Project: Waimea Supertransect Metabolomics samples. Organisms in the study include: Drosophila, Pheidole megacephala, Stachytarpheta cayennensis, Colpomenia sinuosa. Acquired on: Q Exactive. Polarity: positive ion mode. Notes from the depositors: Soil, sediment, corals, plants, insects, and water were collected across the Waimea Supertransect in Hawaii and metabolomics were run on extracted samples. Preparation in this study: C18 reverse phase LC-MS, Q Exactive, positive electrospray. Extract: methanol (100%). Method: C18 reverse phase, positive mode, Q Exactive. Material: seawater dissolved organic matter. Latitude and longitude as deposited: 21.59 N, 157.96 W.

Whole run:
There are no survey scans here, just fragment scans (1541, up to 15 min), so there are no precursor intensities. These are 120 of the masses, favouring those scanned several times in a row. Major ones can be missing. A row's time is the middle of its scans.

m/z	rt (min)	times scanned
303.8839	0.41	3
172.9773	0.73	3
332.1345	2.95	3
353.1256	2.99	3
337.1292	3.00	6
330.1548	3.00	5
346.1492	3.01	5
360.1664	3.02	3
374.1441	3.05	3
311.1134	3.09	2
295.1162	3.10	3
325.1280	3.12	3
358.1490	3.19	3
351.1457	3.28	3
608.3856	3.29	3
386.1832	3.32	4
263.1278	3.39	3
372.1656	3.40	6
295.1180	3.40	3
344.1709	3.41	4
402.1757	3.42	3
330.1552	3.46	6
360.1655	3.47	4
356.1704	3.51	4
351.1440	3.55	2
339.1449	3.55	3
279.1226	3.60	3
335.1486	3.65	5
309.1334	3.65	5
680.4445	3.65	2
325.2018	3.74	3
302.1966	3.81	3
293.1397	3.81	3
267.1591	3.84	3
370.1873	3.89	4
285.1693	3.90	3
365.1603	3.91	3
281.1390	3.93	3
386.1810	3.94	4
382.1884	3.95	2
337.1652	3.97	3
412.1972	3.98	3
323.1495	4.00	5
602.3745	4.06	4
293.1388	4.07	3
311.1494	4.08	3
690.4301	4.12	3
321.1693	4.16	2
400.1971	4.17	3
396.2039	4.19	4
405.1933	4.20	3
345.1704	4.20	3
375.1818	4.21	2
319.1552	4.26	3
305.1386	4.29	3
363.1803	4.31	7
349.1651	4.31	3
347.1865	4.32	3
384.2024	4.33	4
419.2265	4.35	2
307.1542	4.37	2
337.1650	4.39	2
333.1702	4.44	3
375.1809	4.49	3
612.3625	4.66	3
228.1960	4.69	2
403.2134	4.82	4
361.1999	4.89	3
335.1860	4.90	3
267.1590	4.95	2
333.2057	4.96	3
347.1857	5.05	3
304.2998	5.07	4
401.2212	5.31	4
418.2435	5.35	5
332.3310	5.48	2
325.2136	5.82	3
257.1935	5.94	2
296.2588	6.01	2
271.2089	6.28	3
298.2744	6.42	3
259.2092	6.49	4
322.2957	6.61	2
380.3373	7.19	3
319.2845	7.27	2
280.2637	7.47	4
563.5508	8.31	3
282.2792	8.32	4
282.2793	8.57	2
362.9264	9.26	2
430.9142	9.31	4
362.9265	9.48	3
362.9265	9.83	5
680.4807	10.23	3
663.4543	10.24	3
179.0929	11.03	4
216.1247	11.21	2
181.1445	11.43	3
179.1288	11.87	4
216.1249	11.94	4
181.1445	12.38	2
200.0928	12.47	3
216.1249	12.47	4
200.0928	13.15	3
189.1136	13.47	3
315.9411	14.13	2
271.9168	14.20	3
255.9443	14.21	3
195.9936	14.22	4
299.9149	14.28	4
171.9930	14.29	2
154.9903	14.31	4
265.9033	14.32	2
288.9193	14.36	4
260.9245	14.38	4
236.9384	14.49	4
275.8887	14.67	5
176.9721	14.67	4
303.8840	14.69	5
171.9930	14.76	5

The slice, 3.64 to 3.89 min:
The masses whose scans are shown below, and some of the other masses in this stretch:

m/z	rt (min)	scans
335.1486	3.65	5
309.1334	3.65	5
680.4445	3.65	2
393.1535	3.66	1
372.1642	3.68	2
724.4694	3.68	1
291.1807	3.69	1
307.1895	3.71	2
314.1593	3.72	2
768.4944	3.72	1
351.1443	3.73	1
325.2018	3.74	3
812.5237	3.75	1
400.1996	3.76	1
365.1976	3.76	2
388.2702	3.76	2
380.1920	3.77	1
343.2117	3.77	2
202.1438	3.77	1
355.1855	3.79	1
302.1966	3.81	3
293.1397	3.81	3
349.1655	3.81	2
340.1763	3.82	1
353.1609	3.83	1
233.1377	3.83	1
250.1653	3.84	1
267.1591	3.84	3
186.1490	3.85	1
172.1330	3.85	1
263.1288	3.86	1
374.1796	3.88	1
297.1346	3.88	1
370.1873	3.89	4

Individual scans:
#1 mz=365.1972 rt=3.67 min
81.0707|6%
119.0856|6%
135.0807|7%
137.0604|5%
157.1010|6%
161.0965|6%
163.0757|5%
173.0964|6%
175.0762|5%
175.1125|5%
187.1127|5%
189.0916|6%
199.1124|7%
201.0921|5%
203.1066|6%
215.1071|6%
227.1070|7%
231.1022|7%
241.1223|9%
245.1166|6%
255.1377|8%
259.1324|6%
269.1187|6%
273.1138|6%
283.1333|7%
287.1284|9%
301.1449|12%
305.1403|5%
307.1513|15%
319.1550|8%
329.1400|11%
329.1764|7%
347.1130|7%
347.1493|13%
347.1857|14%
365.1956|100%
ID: Likely metal adduct ion. Estimated probability 0.62.

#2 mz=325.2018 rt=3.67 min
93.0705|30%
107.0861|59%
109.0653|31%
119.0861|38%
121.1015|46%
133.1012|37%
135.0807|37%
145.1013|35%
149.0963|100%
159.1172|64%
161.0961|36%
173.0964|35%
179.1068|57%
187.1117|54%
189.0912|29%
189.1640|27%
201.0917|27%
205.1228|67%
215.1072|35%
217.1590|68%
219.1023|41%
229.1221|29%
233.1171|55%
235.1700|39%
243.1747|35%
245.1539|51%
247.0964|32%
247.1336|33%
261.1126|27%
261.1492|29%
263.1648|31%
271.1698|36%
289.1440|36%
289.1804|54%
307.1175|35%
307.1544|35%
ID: Likely formula C18H28O5 ([M+H]+, ion C18H29O5+). Estimated probability 0.80.
Annotated peaks: m/z 93.0705 C7H9+; m/z 107.0861 C8H11+; m/z 109.0653 C7H9O+; m/z 119.0861 C9H11+; m/z 121.1015 C9H13+; m/z 133.1012 C10H13+ (loss of C8H16O5); m/z 135.0807 C9H11O+ (loss of C9H18O4); m/z 145.1013 C11H13+ (loss of C7H16O5); m/z 149.0963 C10H13O+ (loss of C8H16O4); m/z 159.1172 C12H15+ (loss of C6H14O5); m/z 161.0961 C11H13O+ (loss of C7H16O4); m/z 173.0964 C12H13O+; m/z 179.1068 C11H15O2+ (loss of C7H14O3); m/z 189.1640 C14H21+ (loss of C4H8O5); m/z 205.1228 C13H17O2+ (loss of C5H12O3); m/z 217.1590 C15H21O+ (loss of C3H8O4); m/z 229.1221 C15H17O2+; m/z 235.1700 C15H23O2+ (loss of C3H6O3); m/z 243.1747 C17H23O+; m/z 245.1539 C16H21O2+; m/z 247.1336 C15H19O3+; m/z 261.1492 C16H21O3+; m/z 263.1648 C16H23O3+ (loss of C2H6O2); m/z 271.1698 C18H23O2+ (loss of 3 H2O); m/z 289.1804 C18H25O3+ (loss of 2 H2O)

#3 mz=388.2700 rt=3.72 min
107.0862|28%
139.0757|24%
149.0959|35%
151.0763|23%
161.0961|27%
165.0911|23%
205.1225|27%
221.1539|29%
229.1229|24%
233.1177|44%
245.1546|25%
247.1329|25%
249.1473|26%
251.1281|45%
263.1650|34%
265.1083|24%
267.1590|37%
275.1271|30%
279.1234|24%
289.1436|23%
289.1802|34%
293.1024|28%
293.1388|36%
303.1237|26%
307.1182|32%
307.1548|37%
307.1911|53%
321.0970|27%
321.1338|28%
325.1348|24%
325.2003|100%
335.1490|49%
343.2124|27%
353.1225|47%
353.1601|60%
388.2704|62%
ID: Tentative composition C20H38NO6+. This scan alone may not settle the call. Much of the strong signal is not assigned to this ion.

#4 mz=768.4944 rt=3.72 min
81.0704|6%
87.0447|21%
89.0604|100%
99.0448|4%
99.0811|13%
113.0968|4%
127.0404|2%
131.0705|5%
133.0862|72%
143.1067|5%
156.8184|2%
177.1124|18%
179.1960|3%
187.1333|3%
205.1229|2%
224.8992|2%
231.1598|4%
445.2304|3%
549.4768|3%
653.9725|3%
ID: Likely formula C34H70O17 ([M+NH4]+, ion C34H74NO17+). Estimated probability 0.91. Class: Organooxygen compounds.
Chance of each structure for C34H70O17 [M+NH4]+: CCC(CO)(COCCOCCOCCOCCOCCOCCOCCO)COCCOCCOCCOCCOCCOCCOCCO (in silico), p=7%; CCC(COCCOCCOCCOCCO)(COCCOCCOCCOCCOCCO)COCCOCCOCCOCCOCCO (in silico), p=4%; not listed, p=89%
Annotated peaks: m/z 81.0704 C6H9+; m/z 87.0447 C4H7O2+; m/z 89.0604 C4H9O2+; m/z 99.0811 C6H11O+; m/z 131.0705 C6H11O3+; m/z 133.0862 C6H13O3+; m/z 143.1067 C8H15O2+; m/z 177.1124 C8H17O4+

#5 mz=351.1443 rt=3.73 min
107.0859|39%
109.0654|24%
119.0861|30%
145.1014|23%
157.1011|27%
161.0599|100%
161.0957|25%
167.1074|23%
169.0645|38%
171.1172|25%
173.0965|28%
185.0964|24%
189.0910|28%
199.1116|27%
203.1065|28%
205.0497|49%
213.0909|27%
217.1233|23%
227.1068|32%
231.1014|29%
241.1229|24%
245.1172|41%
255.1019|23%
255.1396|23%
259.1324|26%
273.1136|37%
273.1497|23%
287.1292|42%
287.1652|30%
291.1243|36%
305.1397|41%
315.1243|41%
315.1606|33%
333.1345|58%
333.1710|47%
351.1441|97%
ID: Probably not a sample metabolite as such: calcium adduct ion, CaC15H28O5Na+. Estimated probability 0.51.

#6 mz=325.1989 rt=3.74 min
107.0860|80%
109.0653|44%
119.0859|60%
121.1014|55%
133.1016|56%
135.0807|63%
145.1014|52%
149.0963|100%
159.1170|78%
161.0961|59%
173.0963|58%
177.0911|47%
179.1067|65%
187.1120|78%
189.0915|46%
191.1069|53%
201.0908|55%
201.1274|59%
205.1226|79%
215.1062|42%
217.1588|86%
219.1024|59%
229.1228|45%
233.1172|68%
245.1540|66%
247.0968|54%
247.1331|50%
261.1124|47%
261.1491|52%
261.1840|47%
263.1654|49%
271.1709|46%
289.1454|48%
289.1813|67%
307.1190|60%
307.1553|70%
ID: Ion formula C18H29O5+; adduct and structure open. Estimated probability 1.00.
Annotated peaks: m/z 107.0860 C8H11+; m/z 109.0653 C7H9O+; m/z 119.0859 C9H11+; m/z 121.1014 C9H13+; m/z 133.1016 C10H13+ (loss of C8H16O5); m/z 135.0807 C9H11O+ (loss of C9H18O4); m/z 145.1014 C11H13+ (loss of C7H16O5); m/z 149.0963 C10H13O+ (loss of C8H16O4); m/z 159.1170 C12H15+ (loss of C6H14O5); m/z 161.0961 C11H13O+ (loss of C7H16O4); m/z 173.0963 C12H13O+; m/z 177.0911 C11H13O2+ (loss of C7H16O3); m/z 179.1067 C11H15O2+ (loss of C7H14O3); m/z 191.1069 C12H15O2+ (loss of C6H14O3); m/z 205.1226 C13H17O2+ (loss of C5H12O3); m/z 217.1588 C15H21O+ (loss of C3H8O4); m/z 229.1228 C15H17O2+; m/z 245.1540 C16H21O2+; m/z 247.1331 C15H19O3+; m/z 261.1491 C16H21O3+; m/z 263.1654 C16H23O3+ (loss of C2H6O2); m/z 271.1709 C18H23O2+ (loss of 3 H2O); m/z 289.1813 C18H25O3+ (loss of 2 H2O)

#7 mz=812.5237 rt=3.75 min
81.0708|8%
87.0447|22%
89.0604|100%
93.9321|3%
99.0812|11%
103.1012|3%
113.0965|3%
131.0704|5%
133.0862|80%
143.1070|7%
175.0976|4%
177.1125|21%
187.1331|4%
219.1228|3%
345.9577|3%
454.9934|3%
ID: Likely formula C36H74O18 ([M+NH4]+, ion C36H78NO18+). Estimated probability 0.91. Class: Organooxygen compounds.
Annotated peaks: m/z 81.0708 C6H9+; m/z 87.0447 C4H7O2+; m/z 89.0604 C4H9O2+; m/z 99.0812 C6H11O+; m/z 131.0704 C6H11O3+; m/z 133.0862 C6H13O3+; m/z 143.1070 C8H15O2+; m/z 175.0976 C8H15O4+; m/z 177.1125 C8H17O4+

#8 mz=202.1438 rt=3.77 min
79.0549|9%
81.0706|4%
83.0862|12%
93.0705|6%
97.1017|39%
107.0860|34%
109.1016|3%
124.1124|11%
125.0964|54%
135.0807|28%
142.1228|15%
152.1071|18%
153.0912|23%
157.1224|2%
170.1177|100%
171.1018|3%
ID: Likely formula C10H19NO3 ([M+H]+, ion C10H20NO3+). Estimated probability 0.99. Class: Fatty Acyls.
Chance of each structure for C10H19NO3 [M+H]+: methyl 9-amino-9-oxononanoate, COC(=O)CCCCCCCC(N)=O, p=42%; 10-amino-10-oxodecanoic acid, NC(=O)CCCCCCCCC(=O)O, p=3%; 8-amino-3,6-dimethyl-8-oxooctanoic acid, CC(CCC(C)CC(=O)O)CC(N)=O, p=3%; not listed, p=52%
Annotated peaks: m/z 79.0549 C6H7+; m/z 83.0862 C6H11+ (loss of C4H9NO3); m/z 93.0705 C7H9+; m/z 97.1017 C7H13+ (loss of C3H7NO3); m/z 107.0860 C8H11+; m/z 124.1124 C8H14N+ (loss of C2H6O3); m/z 125.0964 C8H13O+ (loss of C2H7NO2); m/z 135.0807 C9H11O+; m/z 142.1228 C8H16NO+ (loss of C2H4O2); m/z 152.1071 C9H14NO+; m/z 153.0912 C9H13O2+; m/z 170.1177 C9H16NO2+ (loss of CH4O)

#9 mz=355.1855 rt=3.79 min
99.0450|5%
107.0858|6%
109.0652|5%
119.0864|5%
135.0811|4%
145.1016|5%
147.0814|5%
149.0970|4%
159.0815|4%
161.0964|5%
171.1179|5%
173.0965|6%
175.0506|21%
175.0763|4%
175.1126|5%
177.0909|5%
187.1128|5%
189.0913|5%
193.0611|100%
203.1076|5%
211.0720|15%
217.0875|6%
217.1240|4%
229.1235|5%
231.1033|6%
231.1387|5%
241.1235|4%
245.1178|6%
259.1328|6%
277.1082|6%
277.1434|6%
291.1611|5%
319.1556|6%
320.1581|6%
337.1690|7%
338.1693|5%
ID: Tentative composition C17H27N2O6+. This ion alone may not settle the call. Estimated probability 0.62.
Annotated peaks: m/z 99.0450 C5H7O2+; m/z 107.0858 C8H11+; m/z 109.0652 C7H9O+; m/z 119.0864 C9H11+; m/z 135.0811 C9H11O+; m/z 145.1016 C11H13+; m/z 147.0814 C10H11O+; m/z 149.0970 C10H13O+; m/z 159.0815 C11H11O+ (loss of C6H16N2O5); m/z 161.0964 C11H13O+ (loss of C6H14N2O5); m/z 171.1179 C13H15+ (loss of C4H12N2O6); m/z 173.0965 C12H13O+ (loss of C5H14N2O5); m/z 175.0506 C9H7N2O2+; m/z 175.0763 C11H11O2+ (loss of C6H16N2O4); m/z 175.1126 C12H15O+ (loss of C5H12N2O5); m/z 177.0909 C11H13O2+ (loss of C6H14N2O4); m/z 187.1128 C13H15O+ (loss of C4H12N2O5); m/z 189.0913 C12H13O2+ (loss of C5H14N2O4); m/z 193.0611 C9H9N2O3+ (loss of C8H18O3); m/z 203.1076 C13H15O2+ (loss of C4H12N2O4); m/z 211.0720 C9H11N2O4+ (loss of C8H16O2); m/z 217.1240 C14H17O2+ (loss of C3H10N2O4); m/z 229.1235 C15H17O2+; m/z 231.1033 C14H15O3+; m/z 231.1387 C15H19O2+ (loss of C2H8N2O4); m/z 241.1235 C16H17O2+; m/z 245.1178 C15H17O3+; m/z 259.1328 C16H19O3+; m/z 277.1082 C15H17O5+; m/z 277.1434 C16H21O4+ (loss of CH6N2O2)

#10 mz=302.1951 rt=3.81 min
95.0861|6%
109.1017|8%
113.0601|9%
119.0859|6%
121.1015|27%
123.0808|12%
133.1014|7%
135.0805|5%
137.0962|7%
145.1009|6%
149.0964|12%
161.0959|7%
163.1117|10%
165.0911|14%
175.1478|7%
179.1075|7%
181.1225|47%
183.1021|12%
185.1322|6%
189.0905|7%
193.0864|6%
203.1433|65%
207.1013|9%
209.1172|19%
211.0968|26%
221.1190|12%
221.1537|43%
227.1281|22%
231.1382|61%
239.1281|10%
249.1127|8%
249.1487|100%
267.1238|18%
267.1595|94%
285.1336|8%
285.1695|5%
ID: Likely formula C15H24O5 ([M+NH4]+, ion C15H28NO5+). Estimated probability 0.99.
Annotated peaks: m/z 95.0861 C7H11+; m/z 109.1017 C8H13+ (loss of C7H15NO5); m/z 113.0601 C6H9O2+ (loss of C9H19NO3); m/z 119.0859 C9H11+; m/z 121.1015 C9H13+ (loss of C6H15NO5); m/z 123.0808 C8H11O+ (loss of C7H17NO4); m/z 133.1014 C10H13+; m/z 135.0805 C9H11O+; m/z 137.0962 C9H13O+ (loss of C6H15NO4); m/z 145.1009 C11H13+; m/z 149.0964 C10H13O+; m/z 161.0959 C11H13O+; m/z 163.1117 C11H15O+; m/z 165.0911 C10H13O2+; m/z 181.1225 C11H17O2+ (loss of C4H11NO3); m/z 183.1021 C10H15O3+ (loss of C5H13NO2); m/z 203.1433 C14H19O+; m/z 209.1172 C12H17O3+; m/z 221.1190 C13H17O3+; m/z 221.1537 C14H21O2+; m/z 227.1281 C12H19O4+ (loss of C3H9NO); m/z 231.1382 C15H19O2+; m/z 239.1281 C13H19O4+; m/z 249.1487 C15H21O3+ (loss of 2 H2O + NH3); m/z 267.1595 C15H23O4+ (loss of H2O + NH3); m/z 285.1695 C15H25O5+ (loss of NH3)

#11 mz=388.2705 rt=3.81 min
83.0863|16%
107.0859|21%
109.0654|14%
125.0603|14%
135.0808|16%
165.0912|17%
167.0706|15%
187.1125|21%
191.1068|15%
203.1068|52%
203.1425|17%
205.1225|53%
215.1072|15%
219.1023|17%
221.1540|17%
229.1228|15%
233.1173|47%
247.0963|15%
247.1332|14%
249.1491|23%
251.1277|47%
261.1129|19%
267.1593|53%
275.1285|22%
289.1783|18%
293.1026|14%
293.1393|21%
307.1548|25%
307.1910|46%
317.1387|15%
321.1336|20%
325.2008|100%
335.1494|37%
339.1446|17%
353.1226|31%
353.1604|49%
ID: Likely formula C20H34O6 ([M+NH4]+, ion C20H38NO6+). Much of the strong signal is not assigned to this ion.

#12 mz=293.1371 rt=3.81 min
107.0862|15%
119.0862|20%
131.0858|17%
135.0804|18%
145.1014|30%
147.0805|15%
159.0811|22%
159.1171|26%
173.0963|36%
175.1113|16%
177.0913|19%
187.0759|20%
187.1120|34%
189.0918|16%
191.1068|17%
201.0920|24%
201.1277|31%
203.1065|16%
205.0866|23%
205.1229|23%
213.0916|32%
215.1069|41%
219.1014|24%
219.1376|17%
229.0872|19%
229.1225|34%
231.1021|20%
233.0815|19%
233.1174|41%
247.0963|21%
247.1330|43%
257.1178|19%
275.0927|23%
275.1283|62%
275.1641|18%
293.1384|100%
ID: Ion formula C16H21O5+; adduct and structure open. Estimated probability 1.00.
Annotated peaks: m/z 107.0862 C8H11+ (loss of C8H10O5); m/z 119.0862 C9H11+ (loss of C7H10O5); m/z 131.0858 C10H11+ (loss of C6H10O5); m/z 135.0804 C9H11O+ (loss of C7H10O4); m/z 145.1014 C11H13+ (loss of C5H8O5); m/z 147.0805 C10H11O+ (loss of C6H10O4); m/z 159.0811 C11H11O+ (loss of C5H10O4); m/z 159.1171 C12H15+ (loss of C4H6O5); m/z 173.0963 C12H13O+ (loss of C4H8O4); m/z 177.0913 C11H13O2+ (loss of C5H8O3); m/z 187.0759 C12H11O2+ (loss of C4H10O3); m/z 187.1120 C13H15O+ (loss of C3H6O4); m/z 189.0918 C12H13O2+ (loss of C4H8O3); m/z 191.1068 C12H15O2+ (loss of C4H6O3); m/z 201.0920 C13H13O2+ (loss of C3H8O3); m/z 201.1277 C14H17O+ (loss of C2H4O4); m/z 203.1065 C13H15O2+ (loss of C3H6O3); m/z 205.0866 C12H13O3+ (loss of C4H8O2); m/z 205.1229 C13H17O2+ (loss of C3H4O3); m/z 213.0916 C14H13O2+; m/z 215.1069 C14H15O2+ (loss of C2H6O3); m/z 219.1014 C13H15O3+ (loss of C3H6O2); m/z 229.0872 C14H13O3+; m/z 229.1225 C15H17O2+ (loss of CH2O2 + H2O); m/z 231.1021 C14H15O3+ (loss of C2H6O2); m/z 233.0815 C13H13O4+ (loss of C3H8O); m/z 233.1174 C14H17O3+ (loss of C2H4O2); m/z 247.0963 C14H15O4+ (loss of C2H6O); m/z 247.1330 C15H19O3+ (loss of CH2O2); m/z 257.1178 C16H17O3+ (loss of 2 H2O); m/z 275.1283 C16H19O4+ (loss of H2O); m/z 293.1384 precursor

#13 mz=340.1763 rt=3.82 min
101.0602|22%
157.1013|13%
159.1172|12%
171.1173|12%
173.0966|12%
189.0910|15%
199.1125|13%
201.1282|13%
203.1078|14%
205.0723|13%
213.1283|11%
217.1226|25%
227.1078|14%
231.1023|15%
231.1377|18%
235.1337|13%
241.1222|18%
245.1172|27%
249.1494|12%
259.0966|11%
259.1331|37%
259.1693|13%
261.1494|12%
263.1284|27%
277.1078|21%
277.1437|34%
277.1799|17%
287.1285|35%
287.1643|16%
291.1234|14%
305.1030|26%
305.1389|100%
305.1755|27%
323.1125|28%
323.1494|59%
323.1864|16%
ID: Likely formula C17H22O6 ([M+NH4]+, ion C17H26NO6+). Estimated probability 0.95.
Annotated peaks: m/z 101.0602 C5H9O2+; m/z 157.1013 C12H13+ (loss of C5H13NO6); m/z 159.1172 C12H15+ (loss of C5H11NO6); m/z 171.1173 C13H15+ (loss of C4H11NO6); m/z 173.0966 C12H13O+ (loss of C5H13NO5); m/z 189.0910 C12H13O2+ (loss of C5H13NO4); m/z 199.1125 C14H15O+; m/z 201.1282 C14H17O+ (loss of C3H9NO5); m/z 203.1078 C13H15O2+ (loss of C4H11NO4); m/z 205.0723 C8H13O6+ (loss of C9H13N); m/z 213.1283 C15H17O+; m/z 217.1226 C14H17O2+ (loss of C3H9NO4); m/z 227.1078 C15H15O2+; m/z 231.1023 C14H15O3+; m/z 235.1337 C14H19O3+ (loss of C3H7NO3); m/z 241.1222 C16H17O2+; m/z 245.1172 C15H17O3+; m/z 249.1494 C15H21O3+ (loss of C2H5NO3); m/z 259.0966 C15H15O4+; m/z 259.1331 C16H19O3+; m/z 261.1494 C16H21O3+ (loss of CH5NO3); m/z 263.1284 C15H19O4+ (loss of C2H7NO2); m/z 277.1078 C15H17O5+; m/z 277.1437 C16H21O4+ (loss of CH5NO2); m/z 287.1285 C17H19O4+ (loss of 2 H2O + NH3); m/z 291.1234 C16H19O5+; m/z 305.1389 C17H21O5+ (loss of H2O + NH3); m/z 323.1494 C17H23O6+ (loss of NH3)

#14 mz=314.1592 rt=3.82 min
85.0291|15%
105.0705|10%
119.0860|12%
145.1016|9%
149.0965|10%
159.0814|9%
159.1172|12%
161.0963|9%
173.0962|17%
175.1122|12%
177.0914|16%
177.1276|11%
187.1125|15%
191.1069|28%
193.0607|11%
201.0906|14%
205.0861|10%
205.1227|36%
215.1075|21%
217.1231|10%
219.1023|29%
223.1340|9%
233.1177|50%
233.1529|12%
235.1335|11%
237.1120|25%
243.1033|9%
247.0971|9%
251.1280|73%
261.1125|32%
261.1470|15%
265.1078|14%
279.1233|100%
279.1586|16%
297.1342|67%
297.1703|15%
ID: Likely formula C15H20O6 ([M+NH4]+, ion C15H24NO6+). Estimated probability 0.96.
Annotated peaks: m/z 85.0291 C4H5O2+; m/z 105.0705 C8H9+; m/z 119.0860 C9H11+ (loss of C6H13NO6); m/z 145.1016 C11H13+ (loss of C4H11NO6); m/z 149.0965 C10H13O+ (loss of C5H11NO5); m/z 159.0814 C11H11O+; m/z 159.1172 C12H15+ (loss of C3H9NO6); m/z 161.0963 C11H13O+ (loss of C4H11NO5); m/z 173.0962 C12H13O+; m/z 175.1122 C12H15O+ (loss of C3H9NO5); m/z 177.0914 C11H13O2+ (loss of C4H11NO4); m/z 177.1276 C12H17O+ (loss of C3H7NO5); m/z 187.1125 C13H15O+; m/z 191.1069 C12H15O2+ (loss of C3H9NO4); m/z 205.0861 C12H13O3+; m/z 205.1227 C13H17O2+ (loss of C2H7NO4); m/z 215.1075 C14H15O2+; m/z 217.1231 C14H17O2+; m/z 219.1023 C13H15O3+; m/z 223.1340 C13H19O3+ (loss of C2H5NO3); m/z 233.1177 C14H17O3+; m/z 235.1335 C14H19O3+ (loss of CH5NO3); m/z 237.1120 C13H17O4+ (loss of C2H7NO2); m/z 243.1033 C15H15O3+; m/z 247.0971 C14H15O4+; m/z 251.1280 C14H19O4+ (loss of CH5NO2); m/z 261.1125 C15H17O4+ (loss of 2 H2O + NH3); m/z 265.1078 C14H17O5+; m/z 279.1233 C15H19O5+ (loss of H2O + NH3); m/z 297.1342 C15H21O6+ (loss of NH3)

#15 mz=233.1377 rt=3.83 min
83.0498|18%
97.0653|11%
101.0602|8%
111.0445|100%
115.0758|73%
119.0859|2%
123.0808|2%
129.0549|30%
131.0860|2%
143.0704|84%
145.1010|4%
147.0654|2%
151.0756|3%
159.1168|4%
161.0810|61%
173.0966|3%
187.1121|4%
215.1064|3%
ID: Likely formula C11H20O5 ([M+H]+, ion C11H21O5+). Estimated probability 0.99.
Chance of each structure for C11H20O5 [M+H]+: 6-O-(4-hydroxybutyl) 1-O-methyl hexanedioate, COC(=O)CCCCC(=O)OCCCCO, p=26%; 7-(4-hydroxybutoxy)-7-oxoheptanoic acid, O=C(O)CCCCCC(=O)OCCCCO, p=16%; neopentyl glycol adipate, CC(C)(CO)COC(=O)CCCCC(=O)O, p=3%; not listed, p=55%
Annotated peaks: m/z 83.0498 C5H7O+ (loss of C6H14O4); m/z 97.0653 C6H9O+ (loss of C5H12O4); m/z 101.0602 C5H9O2+ (loss of C6H12O3); m/z 111.0445 C6H7O2+; m/z 115.0758 C6H11O2+ (loss of C5H10O3); m/z 129.0549 C6H9O3+ (loss of C5H12O2); m/z 143.0704 C7H11O3+ (loss of C4H10O2); m/z 161.0810 C7H13O4+ (loss of C4H8O)

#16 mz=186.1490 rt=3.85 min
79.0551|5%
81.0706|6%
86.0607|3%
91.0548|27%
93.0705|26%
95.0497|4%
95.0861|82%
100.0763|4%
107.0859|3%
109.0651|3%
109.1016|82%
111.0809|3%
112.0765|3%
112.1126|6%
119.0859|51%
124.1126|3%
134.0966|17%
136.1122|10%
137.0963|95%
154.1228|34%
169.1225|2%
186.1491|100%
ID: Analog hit: gabapentin | NCC1(CC(=O)O)CCCCC1 | [M+H]+ | delta +14.0157 | +CH2. Ion C10H20NO2+, neutral C10H19NO2. Treat the relationship as a lead only.
Annotated peaks: m/z 79.0551 C6H7+; m/z 81.0706 C6H9+ (loss of C4H11NO2); m/z 91.0548 C7H7+; m/z 93.0705 C7H9+; m/z 95.0861 C7H11+ (loss of C3H9NO2); m/z 107.0859 C8H11+; m/z 109.1016 C8H13+ (loss of C2H7NO2); m/z 112.1126 C7H14N+ (loss of C3H6O2); m/z 119.0859 C9H11+; m/z 124.1126 C8H14N+ (loss of C2H6O2); m/z 136.1122 C9H14N+; m/z 137.0963 C9H13O+; m/z 154.1228 C9H16NO+ (loss of CH4O); m/z 186.1491 precursor

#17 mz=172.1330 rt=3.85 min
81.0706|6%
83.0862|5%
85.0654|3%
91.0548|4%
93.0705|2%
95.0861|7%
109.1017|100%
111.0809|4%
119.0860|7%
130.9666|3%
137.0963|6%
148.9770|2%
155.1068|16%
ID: Likely formula C9H14O2 ([M+NH4]+, ion C9H18NO2+). Estimated probability 0.83.
Annotated peaks: m/z 81.0706 C6H9+ (loss of C3H9NO2); m/z 83.0862 C6H11+ (loss of C3H7NO2); m/z 91.0548 C7H7+; m/z 95.0861 C7H11+ (loss of C2H7NO2); m/z 109.1017 C8H13+ (loss of CH5NO2); m/z 111.0809 C7H11O+ (loss of C2H7NO); m/z 119.0860 C9H11+ (loss of 2 H2O + NH3); m/z 137.0963 C9H13O+ (loss of H2O + NH3); m/z 155.1068 C9H15O2+ (loss of NH3)

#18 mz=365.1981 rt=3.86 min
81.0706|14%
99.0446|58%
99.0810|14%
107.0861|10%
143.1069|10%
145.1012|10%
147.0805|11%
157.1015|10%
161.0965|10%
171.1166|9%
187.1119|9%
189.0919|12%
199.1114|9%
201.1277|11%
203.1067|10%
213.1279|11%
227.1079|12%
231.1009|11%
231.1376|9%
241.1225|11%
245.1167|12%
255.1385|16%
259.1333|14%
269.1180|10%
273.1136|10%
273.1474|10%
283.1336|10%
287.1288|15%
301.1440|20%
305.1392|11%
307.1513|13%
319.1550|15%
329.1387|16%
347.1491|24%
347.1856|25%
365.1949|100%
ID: Fragments with one fitting formula: 157.1015 C12H13+, 145.1012 C11H13+, 107.0861 C8H11+, 99.0810 C6H11O+, 99.0446 C5H7O2+, 81.0706 C6H9+. No confident formula. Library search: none.

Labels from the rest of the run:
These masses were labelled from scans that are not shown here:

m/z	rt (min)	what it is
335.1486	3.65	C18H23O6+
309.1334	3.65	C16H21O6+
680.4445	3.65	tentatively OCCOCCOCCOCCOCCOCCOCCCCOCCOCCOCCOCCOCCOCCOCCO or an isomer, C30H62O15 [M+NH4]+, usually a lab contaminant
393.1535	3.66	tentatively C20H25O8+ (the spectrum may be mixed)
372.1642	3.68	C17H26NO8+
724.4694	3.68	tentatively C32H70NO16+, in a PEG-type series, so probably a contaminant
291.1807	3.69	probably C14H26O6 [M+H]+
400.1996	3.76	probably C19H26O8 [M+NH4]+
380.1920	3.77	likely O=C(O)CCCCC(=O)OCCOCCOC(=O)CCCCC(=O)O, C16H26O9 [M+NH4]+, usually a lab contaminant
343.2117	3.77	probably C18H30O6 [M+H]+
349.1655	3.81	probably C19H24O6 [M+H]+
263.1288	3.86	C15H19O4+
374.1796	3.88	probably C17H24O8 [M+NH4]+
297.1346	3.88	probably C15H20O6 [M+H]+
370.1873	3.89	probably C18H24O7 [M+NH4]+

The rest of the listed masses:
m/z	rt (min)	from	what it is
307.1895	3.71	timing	probably [M+H-2H2O]+ of the molecule that gives 343.2117 (C18H30O6)
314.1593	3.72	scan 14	probably C15H20O6 [M+NH4]+
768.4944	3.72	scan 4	probably C34H70O17 [M+NH4]+, in a PEG-type series, so probably a contaminant
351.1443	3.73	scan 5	probably a calcium adduct ion
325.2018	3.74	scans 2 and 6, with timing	probably [M+H-H2O]+ of the molecule that gives 343.2117 (C18H30O6)
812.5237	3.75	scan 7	probably C36H74O18 [M+NH4]+, in a PEG-type series, so probably a contaminant
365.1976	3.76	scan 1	probably a metal adduct ion
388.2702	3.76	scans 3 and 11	probably C20H34O6 [M+NH4]+ (the spectrum may be mixed)
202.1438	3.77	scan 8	probably C10H19NO3 [M+H]+
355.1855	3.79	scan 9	tentatively C17H27N2O6+
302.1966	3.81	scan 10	probably C15H24O5 [M+NH4]+
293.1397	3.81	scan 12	C16H21O5+
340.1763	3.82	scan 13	probably C17H22O6 [M+NH4]+
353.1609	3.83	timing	probably [M+H]+ of the molecule that gives 370.1873 (C18H24O7)
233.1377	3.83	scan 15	probably C11H20O5 [M+H]+
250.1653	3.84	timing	probably [M+NH4]+ of the molecule that gives 233.1377 (C11H20O5)
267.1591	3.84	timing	probably [M+H-H2O]+ of the molecule that gives 302.1966 (C15H24O5)
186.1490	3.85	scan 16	probably C10H19NO2 [M+H]+
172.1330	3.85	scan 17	probably C9H14O2 [M+NH4]+

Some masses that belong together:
- At 3.77 min, 3 masses probably come from one molecule, C18H30O6: 343.2117 [M+H]+, 325.2018 [M+H-H2O]+ and 307.1895 [M+H-2H2O]+.
- At 3.81 min, 2 masses probably come from one molecule, C15H24O5: 302.1966 [M+NH4]+ and 267.1591 [M+H-H2O]+.
- At 3.83 min, 2 masses probably come from one molecule, C11H20O5: 233.1377 [M+H]+ and 250.1653 [M+NH4]+.
- At 3.89 min, 2 masses probably come from one molecule, C18H24O7: 370.1873 [M+NH4]+ and 353.1609 [M+H]+.